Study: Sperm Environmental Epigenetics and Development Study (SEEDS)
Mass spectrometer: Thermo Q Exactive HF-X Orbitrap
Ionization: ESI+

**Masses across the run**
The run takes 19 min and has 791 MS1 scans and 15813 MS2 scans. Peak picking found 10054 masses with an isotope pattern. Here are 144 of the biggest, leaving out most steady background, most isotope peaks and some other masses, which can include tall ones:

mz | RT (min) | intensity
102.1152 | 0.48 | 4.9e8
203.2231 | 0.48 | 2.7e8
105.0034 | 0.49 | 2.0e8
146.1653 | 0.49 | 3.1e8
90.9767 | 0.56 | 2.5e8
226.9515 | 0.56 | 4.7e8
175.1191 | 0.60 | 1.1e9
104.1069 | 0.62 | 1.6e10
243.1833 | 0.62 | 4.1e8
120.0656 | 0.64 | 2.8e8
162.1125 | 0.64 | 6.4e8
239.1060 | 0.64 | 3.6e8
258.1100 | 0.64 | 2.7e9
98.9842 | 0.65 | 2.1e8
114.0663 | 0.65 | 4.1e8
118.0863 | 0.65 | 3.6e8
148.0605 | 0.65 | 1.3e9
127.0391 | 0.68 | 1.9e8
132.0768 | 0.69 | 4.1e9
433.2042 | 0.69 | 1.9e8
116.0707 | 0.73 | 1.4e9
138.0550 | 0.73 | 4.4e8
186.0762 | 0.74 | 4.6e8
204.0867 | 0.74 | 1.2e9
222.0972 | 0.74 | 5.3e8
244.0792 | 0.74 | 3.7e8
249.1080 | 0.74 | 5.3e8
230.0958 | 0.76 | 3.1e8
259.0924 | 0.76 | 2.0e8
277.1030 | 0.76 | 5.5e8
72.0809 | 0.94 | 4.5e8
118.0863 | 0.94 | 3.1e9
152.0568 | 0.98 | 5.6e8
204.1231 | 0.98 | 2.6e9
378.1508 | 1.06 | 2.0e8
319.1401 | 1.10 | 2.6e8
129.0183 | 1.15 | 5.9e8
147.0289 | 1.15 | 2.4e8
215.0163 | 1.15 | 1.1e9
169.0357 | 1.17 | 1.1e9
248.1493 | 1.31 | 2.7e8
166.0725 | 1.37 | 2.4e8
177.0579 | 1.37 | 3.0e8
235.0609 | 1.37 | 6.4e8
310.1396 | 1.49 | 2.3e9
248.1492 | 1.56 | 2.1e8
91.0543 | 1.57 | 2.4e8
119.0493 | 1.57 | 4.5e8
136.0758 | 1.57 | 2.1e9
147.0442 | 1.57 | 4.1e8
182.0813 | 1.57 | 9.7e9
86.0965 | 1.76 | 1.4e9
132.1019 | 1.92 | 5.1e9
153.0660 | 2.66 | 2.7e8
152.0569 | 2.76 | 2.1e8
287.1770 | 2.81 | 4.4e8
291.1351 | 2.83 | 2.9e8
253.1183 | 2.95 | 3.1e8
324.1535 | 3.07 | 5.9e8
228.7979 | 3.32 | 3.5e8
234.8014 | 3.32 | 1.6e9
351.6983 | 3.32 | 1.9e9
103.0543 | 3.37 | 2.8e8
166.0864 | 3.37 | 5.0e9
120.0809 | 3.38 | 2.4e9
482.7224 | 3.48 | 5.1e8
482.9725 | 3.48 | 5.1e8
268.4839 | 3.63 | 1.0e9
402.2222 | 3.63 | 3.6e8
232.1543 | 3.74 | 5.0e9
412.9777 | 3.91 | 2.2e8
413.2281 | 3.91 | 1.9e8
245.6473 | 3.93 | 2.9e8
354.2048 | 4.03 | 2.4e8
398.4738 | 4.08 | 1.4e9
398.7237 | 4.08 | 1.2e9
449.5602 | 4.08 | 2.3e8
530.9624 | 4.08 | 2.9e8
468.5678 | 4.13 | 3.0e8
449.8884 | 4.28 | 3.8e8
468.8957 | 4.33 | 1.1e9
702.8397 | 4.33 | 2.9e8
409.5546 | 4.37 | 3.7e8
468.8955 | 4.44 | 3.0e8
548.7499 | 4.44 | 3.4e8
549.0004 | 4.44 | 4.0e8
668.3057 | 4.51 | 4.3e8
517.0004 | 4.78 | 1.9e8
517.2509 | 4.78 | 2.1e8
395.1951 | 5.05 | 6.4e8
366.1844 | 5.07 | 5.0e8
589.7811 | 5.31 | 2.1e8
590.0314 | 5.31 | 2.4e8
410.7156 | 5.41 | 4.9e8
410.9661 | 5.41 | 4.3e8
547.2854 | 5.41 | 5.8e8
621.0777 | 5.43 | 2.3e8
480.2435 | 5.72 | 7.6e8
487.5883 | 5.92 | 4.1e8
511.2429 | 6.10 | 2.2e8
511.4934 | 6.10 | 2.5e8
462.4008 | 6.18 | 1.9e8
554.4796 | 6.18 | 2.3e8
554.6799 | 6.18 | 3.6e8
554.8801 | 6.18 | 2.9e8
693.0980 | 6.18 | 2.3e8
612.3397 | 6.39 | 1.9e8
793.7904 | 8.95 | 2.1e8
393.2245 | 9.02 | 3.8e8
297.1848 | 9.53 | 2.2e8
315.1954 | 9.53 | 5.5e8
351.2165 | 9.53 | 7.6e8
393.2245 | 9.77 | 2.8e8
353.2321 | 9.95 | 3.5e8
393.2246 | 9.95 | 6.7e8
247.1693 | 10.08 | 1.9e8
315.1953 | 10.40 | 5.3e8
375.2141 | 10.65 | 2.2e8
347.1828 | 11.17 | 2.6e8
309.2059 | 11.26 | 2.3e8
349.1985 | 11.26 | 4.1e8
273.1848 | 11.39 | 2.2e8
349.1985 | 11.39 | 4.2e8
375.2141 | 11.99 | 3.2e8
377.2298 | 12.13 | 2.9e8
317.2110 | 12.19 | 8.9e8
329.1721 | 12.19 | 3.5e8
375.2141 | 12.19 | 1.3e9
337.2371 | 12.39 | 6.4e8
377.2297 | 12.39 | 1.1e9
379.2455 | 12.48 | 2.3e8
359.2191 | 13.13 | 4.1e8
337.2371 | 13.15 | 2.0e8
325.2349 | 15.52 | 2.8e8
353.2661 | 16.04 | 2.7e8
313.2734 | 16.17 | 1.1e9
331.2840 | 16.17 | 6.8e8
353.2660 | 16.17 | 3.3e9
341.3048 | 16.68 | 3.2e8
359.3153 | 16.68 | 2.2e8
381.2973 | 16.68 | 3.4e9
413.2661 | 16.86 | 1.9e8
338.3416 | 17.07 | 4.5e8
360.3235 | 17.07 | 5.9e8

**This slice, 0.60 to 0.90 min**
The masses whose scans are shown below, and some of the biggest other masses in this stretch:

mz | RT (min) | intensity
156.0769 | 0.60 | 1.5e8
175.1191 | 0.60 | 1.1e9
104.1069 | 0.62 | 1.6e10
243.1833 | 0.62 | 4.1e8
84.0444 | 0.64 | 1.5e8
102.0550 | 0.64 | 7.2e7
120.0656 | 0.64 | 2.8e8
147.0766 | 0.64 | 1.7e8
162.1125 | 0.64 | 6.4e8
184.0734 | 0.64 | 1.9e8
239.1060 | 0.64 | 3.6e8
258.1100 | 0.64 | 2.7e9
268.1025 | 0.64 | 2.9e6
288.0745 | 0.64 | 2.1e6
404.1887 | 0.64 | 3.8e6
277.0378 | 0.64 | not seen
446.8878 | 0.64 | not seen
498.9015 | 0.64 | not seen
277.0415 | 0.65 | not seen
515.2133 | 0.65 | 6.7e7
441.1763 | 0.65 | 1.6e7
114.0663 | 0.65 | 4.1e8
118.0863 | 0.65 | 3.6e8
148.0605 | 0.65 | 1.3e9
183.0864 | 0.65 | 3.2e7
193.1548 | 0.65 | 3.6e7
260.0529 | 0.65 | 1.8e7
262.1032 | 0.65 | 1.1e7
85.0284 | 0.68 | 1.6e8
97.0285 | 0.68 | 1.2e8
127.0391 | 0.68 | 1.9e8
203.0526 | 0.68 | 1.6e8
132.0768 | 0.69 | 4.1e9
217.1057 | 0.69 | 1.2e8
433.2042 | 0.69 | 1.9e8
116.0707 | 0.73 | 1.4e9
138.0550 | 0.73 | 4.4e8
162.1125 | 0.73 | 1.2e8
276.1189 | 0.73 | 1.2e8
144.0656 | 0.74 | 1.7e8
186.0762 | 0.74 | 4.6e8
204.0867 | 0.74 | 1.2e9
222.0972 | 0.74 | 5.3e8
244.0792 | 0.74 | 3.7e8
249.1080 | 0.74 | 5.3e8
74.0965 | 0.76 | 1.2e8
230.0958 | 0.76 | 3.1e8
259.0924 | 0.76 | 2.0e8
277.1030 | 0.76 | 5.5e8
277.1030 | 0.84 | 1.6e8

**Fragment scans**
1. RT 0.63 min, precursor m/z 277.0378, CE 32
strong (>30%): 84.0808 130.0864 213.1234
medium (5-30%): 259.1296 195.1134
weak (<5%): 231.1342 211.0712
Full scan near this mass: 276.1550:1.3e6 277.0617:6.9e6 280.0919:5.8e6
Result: Unassigned.

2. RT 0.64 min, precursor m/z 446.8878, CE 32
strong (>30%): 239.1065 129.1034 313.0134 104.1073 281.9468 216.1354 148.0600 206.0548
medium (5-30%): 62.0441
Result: Reads as inorganic or metal-containing ion. A better scan would help confirm this. Confidence 0.77.

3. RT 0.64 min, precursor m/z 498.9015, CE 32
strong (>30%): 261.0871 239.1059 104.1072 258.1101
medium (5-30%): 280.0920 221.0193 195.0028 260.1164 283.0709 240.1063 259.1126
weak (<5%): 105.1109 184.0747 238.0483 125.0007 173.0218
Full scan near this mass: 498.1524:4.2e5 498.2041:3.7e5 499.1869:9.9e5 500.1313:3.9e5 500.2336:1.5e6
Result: Reads as salt cluster ion. A better scan would help confirm this. Confidence 0.76.

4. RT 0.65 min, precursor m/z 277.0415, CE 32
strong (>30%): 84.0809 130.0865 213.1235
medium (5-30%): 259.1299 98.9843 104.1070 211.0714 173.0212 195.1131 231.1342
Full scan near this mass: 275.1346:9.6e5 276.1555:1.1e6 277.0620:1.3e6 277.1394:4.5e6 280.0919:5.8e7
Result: No confident match or formula.

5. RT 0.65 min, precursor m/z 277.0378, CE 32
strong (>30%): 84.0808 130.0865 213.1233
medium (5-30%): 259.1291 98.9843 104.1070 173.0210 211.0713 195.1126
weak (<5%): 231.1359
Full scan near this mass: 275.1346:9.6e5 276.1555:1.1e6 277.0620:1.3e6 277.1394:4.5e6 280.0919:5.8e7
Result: Not annotated.

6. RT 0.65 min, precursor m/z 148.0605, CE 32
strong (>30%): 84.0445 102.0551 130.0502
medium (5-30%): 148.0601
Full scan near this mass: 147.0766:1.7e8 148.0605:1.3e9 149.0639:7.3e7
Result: [M+H]+ of C5H9NO4: glutamic acid, NC(CCC(=O)O)C(=O)O. Confidence 0.93.
Candidates for C5H9NO4 [M+H]+, with the chance of each: glutamic acid, NC(CCC(=O)O)C(=O)O (93%) | something else (7%)
Fragment ions: 84.0445: C4H6NO+ (loss of CH2O2 + H2O) | 102.0551: C4H8NO2+ (loss of CH2O2) | 130.0502: C5H8NO3+ (loss of H2O) | 148.0601: C5H10NO4+ (precursor)

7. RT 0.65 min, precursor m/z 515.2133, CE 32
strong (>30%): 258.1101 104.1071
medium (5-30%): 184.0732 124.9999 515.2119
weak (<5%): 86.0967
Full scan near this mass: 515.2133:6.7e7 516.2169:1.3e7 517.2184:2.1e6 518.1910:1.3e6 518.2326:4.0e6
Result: Composition C16H41N2O12P2+; not identified further. Confidence 0.96. Class: Glycerophospholipids.
Fragment ions: 104.1071: C5H14NO+ | 124.9999: C2H6O4P+ | 184.0732: C5H15NO4P+ | 258.1101: C8H21NO6P+ | 515.2119: C16H41N2O12P2+ (precursor)

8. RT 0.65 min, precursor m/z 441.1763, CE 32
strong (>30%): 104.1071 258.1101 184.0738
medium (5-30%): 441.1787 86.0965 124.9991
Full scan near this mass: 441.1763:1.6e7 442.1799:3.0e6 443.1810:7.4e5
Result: Small ions: 104.1071 C5H14NO+, 86.0965 C5H12N+.

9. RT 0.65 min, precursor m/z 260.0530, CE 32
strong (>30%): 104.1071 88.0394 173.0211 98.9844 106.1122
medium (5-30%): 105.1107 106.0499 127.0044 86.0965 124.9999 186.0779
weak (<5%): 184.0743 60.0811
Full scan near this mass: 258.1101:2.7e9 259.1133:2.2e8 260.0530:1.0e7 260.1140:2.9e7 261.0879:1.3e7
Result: Likely glycero-3-phosphoserine, NC(COP(=O)(O)OCC(O)CO)C(=O)O (C6H14NO8P, [M+H]+). Confidence 0.74. The spectrum may be mixed.
Candidates for C6H14NO8P [M+H]+, with the chance of each: glycero-3-phosphoserine, NC(COP(=O)(O)OCC(O)CO)C(=O)O (74%) | NC(COP(=O)(O)OC(CO)CO)C(=O)O (5%) | something else (21%)
Fragment ions: 86.0965: C5H12N+ | 88.0394: C3H6NO2+ | 98.9844: H4O4P+ | 104.1071: C5H14NO+ | 106.0499: C3H8NO3+ | 124.9999: C2H6O4P+ | 173.0211: C3H10O6P+ (loss of C3H5NO2)

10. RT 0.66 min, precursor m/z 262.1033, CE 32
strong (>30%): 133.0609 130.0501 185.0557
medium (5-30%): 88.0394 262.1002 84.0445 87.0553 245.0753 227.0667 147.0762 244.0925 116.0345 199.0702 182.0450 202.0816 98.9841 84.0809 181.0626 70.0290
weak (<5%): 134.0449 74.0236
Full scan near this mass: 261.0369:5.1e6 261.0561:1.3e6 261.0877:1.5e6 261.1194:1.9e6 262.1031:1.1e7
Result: [M+H]+ of C9H15N3O6; a weak lead is NC(=O)CCC(NC(=O)CC(N)C(=O)O)C(=O)O or something close to it. Confidence 0.50.
Candidates for C9H15N3O6 [M+H]+, with the chance of each: NC(=O)CCC(NC(=O)CC(N)C(=O)O)C(=O)O (27%) | aspartylglutamine, NC(=O)CCC(NC(=O)C(N)CC(=O)O)C(=O)O (12%) | gamma-Glutamylasparagine, NC(=O)CC(NC(=O)CCC(N)C(=O)O)C(=O)O (6%) | something else (55%)
Fragment ions: 70.0290: C3H4NO+ | 74.0236: C2H4NO2+ | 84.0445: C4H6NO+ | 84.0809: C5H10N+ | 87.0553: C3H7N2O+ | 88.0394: C3H6NO2+ | 116.0345: C4H6NO3+ | 130.0501: C5H8NO3+ | 133.0609: C4H9N2O3+ | 134.0449: C4H8NO4+ | 147.0762: C5H11N2O3+ | 182.0450: C8H8NO4+ | 185.0557: C7H9N2O4+ (loss of C2H7NO2) | 202.0816: C7H12N3O4+ (loss of C2H4O2) | 227.0667: C9H11N2O5+ (loss of H2O + NH3) | 244.0925: C9H14N3O5+ (loss of H2O)

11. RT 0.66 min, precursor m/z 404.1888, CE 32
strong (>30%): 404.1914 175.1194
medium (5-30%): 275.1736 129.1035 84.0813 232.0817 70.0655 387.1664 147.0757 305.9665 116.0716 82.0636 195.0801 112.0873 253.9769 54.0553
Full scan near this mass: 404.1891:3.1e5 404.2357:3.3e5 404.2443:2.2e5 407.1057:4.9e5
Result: [M+H]+ of C14H25N7O7; a weak lead is Asn-Asp-Arg, NC(=O)CC(N)C(=O)NC(CC(=O)O)C(=O)NC(CCCN=C(N)N)C(=O)O or something close to it. A better scan would help confirm this. Confidence 0.51. The spectrum may be mixed.
Candidates for C14H25N7O7 [M+H]+, with the chance of each: Asn-Asp-Arg, NC(=O)CC(N)C(=O)NC(CC(=O)O)C(=O)NC(CCCN=C(N)N)C(=O)O (37%) | something else (63%)
Fragment ions: 70.0655: C4H8N+ | 84.0813: C5H10N+ | 112.0873: C5H10N3+ | 116.0716: C5H10NO2+ | 175.1194: C6H15N4O2+ | 232.0817: C9H14NO6+ | 404.1914: C14H26N7O7+ (precursor)

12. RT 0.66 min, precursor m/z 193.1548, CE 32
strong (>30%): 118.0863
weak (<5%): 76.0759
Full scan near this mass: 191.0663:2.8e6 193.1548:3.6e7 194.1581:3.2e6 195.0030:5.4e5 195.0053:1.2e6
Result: Composition C8H21N2O3+; not identified further. Confidence 0.95.
Candidates for C8H20N2O3 [M+H]+, with the chance of each: 2-amino-3-[bis(2-hydroxyethyl)amino]-2-methylpropan-1-ol, CC(N)(CO)CN(CCO)CCO (14%) | something else (86%)
Fragment ions: 118.0863: C5H12NO2+ (loss of C3H9NO)

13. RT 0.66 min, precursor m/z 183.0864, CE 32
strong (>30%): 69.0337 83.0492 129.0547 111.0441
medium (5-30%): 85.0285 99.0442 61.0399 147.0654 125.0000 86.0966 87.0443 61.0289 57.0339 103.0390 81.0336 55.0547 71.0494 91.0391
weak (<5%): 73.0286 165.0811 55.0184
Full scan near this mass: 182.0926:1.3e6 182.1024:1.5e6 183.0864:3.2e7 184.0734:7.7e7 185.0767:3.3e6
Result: [M+H]+ of C6H14O6. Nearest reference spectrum Mannitol, OCC(O)C(O)C(O)C(O)CO; the fit is partial, so an isomer is as likely.
Fragment ions: 55.0184: C3H3O+ | 55.0547: C4H7+ | 57.0339: C3H5O+ | 61.0289: C2H5O2+ | 69.0337: C4H5O+ | 71.0494: C4H7O+ | 73.0286: C3H5O2+ | 81.0336: C5H5O+ | 83.0492: C5H7O+ | 85.0285: C4H5O2+ | 87.0443: C4H7O2+ | 91.0391: C3H7O3+ (loss of C3H8O3) | 99.0442: C5H7O2+ | 103.0390: C4H7O3+ | 111.0441: C6H7O2+ | 129.0547: C6H9O3+ (loss of 3 H2O) | 147.0654: C6H11O4+ (loss of 2 H2O)

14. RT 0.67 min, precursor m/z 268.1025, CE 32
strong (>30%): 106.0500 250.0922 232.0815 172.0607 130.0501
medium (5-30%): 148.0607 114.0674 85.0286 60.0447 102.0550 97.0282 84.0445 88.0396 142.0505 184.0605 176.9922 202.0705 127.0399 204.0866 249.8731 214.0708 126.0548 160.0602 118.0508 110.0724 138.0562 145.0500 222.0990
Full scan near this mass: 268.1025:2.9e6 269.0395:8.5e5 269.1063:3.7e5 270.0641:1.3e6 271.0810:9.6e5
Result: C9H18NO8+; most likely C9H17NO8 as [M+H]+. No structure assigned. Confidence 0.96.
Candidates for C9H17NO8 [M+H]+, with the chance of each: N-(1-Deoxy-1-fructosyl)serine, O=C(O)C(CO)NCC1(O)OC(CO)C(O)C1O (11%) | something else (89%)
Fragment ions: 60.0447: C2H6NO+ | 84.0445: C4H6NO+ | 85.0286: C4H5O2+ | 88.0396: C3H6NO2+ | 97.0282: C5H5O2+ | 102.0550: C4H8NO2+ | 106.0500: C3H8NO3+ | 118.0508: C4H8NO3+ | 126.0548: C6H8NO2+ | 127.0399: C6H7O3+ | 130.0501: C5H8NO3+ | 142.0505: C6H8NO3+ | 145.0500: C6H9O4+ | 148.0607: C5H10NO4+ | 160.0602: C6H10NO4+ | 172.0607: C7H10NO4+ | 184.0605: C8H10NO4+ | 202.0705: C8H12NO5+ | 204.0866: C8H14NO5+ (loss of CH2O2 + H2O) | 214.0708: C9H12NO5+ (loss of 3 H2O) | 232.0815: C9H14NO6+ (loss of 2 H2O) | 250.0922: C9H16NO7+ (loss of H2O)

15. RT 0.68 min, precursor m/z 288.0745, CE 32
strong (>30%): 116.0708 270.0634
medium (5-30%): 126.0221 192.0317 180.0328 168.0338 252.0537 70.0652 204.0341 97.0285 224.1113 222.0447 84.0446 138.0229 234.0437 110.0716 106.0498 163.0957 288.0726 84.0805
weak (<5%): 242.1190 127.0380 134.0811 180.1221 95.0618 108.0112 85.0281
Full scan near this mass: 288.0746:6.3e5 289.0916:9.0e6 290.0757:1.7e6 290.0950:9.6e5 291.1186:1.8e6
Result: Tentative formulas, best first: C11H15ClN3O4+ 0.30; C10H15N3O5P+ 0.18. Losses from the precursor: H2O to 270.0634, 2 H2O to 252.0537, C6H10O5 to 126.0221. Small ions: 116.0708 C5H10NO2+, 110.0716 C5H8N3+, 106.0498 C3H8NO3+, 97.0285 C5H5O2+, 84.0805 C5H10N+, 84.0446 C4H6NO+, 70.0652 C4H8N+.

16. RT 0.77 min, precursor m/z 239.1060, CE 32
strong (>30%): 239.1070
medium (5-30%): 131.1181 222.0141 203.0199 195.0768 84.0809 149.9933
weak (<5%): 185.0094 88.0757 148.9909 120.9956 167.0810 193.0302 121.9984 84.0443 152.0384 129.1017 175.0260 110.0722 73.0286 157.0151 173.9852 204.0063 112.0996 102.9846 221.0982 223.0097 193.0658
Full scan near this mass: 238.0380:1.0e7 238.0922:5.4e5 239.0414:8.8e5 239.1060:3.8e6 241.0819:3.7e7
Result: [M+H]+ of C8H18N2O4S; best candidate, uncertain: 4-(2-Hydroxyethyl)-1-piperazineethanesulfonic acid, O=S(=O)(O)CCN1CCN(CCO)CC1.

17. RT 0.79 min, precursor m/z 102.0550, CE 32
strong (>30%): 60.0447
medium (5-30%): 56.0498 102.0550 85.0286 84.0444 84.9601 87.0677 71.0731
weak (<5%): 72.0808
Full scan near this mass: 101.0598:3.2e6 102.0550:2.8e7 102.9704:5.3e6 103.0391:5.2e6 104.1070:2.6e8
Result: Comes out with scan 6, whose fragments include this mass, so it may be a piece broken off in the ion source. Without that clue: Composition C4H8NO2+; not identified further. May be an in-source fragment. Confidence 1.00.
Fragment ions: 56.0498: C3H6N+ (loss of CH2O2) | 60.0447: C2H6NO+ (loss of C2H2O) | 84.0444: C4H6NO+ (loss of H2O) | 85.0286: C4H5O2+ (loss of NH3) | 102.0550: C4H8NO2+ (precursor)

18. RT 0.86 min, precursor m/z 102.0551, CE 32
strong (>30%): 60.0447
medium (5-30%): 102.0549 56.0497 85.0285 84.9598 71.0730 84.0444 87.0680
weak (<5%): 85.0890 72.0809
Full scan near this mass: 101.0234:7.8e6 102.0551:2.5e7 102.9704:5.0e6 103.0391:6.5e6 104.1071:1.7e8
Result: This mass peaks at the same time as that of scan 6, whose fragments include this mass, so it may be a piece formed before the scan. Without that clue: Composition C4H8NO2+; not identified further. May be an in-source fragment. Confidence 1.00.
Fragment ions: 56.0497: C3H6N+ (loss of CH2O2) | 60.0447: C2H6NO+ (loss of C2H2O) | 84.0444: C4H6NO+ (loss of H2O) | 85.0285: C4H5O2+ (loss of NH3) | 102.0549: C4H8NO2+ (precursor)

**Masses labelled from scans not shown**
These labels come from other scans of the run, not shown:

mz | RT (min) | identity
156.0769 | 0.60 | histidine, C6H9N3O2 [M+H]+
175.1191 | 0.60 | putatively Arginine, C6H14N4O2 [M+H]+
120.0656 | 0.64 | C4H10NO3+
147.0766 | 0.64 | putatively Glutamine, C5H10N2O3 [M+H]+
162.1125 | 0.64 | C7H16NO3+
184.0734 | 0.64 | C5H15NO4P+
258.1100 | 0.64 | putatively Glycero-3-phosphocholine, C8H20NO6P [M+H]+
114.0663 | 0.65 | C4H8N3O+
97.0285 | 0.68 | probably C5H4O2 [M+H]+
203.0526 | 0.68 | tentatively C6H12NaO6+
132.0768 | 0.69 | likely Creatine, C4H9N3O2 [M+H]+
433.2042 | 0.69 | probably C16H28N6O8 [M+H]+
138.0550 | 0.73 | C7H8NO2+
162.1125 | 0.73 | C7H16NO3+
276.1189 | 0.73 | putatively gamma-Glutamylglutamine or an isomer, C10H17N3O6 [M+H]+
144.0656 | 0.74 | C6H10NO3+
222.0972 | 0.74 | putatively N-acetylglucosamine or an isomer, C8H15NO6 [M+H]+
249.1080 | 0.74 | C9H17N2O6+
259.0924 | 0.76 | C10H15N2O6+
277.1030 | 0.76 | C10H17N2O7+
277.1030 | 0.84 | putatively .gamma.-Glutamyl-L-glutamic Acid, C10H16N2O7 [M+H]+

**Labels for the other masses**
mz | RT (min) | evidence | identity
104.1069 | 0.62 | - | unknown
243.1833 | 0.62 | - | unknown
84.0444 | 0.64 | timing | probably an in-source fragment of the molecule that gives 148.0605 (glutamic acid)
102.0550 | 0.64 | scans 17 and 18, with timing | C4H8NO2+, probably an in-source fragment of the molecule that gives 148.0605 (glutamic acid)
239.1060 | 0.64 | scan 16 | tentatively 4-(2-Hydroxyethyl)-1-piperazineethanesulfonic acid, C8H18N2O4S [M+H]+, usually a lab contaminant
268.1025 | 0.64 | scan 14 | probably C9H17NO8 [M+H]+
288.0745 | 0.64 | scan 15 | unknown
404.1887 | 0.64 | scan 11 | tentatively Asn-Asp-Arg or an isomer, C14H25N7O7 [M+H]+ (the spectrum may be mixed)
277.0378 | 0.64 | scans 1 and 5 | unknown
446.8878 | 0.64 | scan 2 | probably an inorganic or metal-containing ion (not in the survey scan, so doubtful)
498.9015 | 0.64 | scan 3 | probably a salt cluster ion (not in the survey scan, so doubtful)
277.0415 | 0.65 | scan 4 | unknown
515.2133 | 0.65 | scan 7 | C16H41N2O12P2+
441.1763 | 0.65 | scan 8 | unknown
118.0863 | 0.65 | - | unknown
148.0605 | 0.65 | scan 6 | glutamic acid, C5H9NO4 [M+H]+
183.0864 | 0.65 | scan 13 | tentatively Mannitol or an isomer, C6H14O6 [M+H]+
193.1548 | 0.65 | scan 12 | C8H21N2O3+
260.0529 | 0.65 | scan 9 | likely glycero-3-phosphoserine, C6H14NO8P [M+H]+ (the spectrum may be mixed)
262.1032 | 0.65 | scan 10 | tentatively NC(=O)CCC(NC(=O)CC(N)C(=O)O)C(=O)O or an isomer, C9H15N3O6 [M+H]+
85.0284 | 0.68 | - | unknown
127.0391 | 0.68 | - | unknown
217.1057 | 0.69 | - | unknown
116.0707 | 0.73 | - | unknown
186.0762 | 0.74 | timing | probably [M+H-2H2O]+ of the molecule that gives 222.0972 (putatively N-acetylglucosamine or an isomer)
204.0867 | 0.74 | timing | probably [M+H-H2O]+ of the molecule that gives 222.0972 (putatively N-acetylglucosamine or an isomer)
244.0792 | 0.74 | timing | probably [M+Na]+ of the molecule that gives 222.0972 (putatively N-acetylglucosamine or an isomer)
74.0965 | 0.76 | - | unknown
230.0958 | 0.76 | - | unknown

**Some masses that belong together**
- At 0.65 min, 3 masses probably come from one molecule, glutamic acid (C5H9NO4): 148.0605 [M+H]+, 84.0444 fragment and 102.0550 fragment.
- At 0.74 min, 4 masses probably come from one molecule, putatively N-acetylglucosamine or an isomer (C8H15NO6): 222.0972 [M+H]+, 244.0792 [M+Na]+, 204.0867 [M+H-H2O]+ and 186.0762 [M+H-2H2O]+.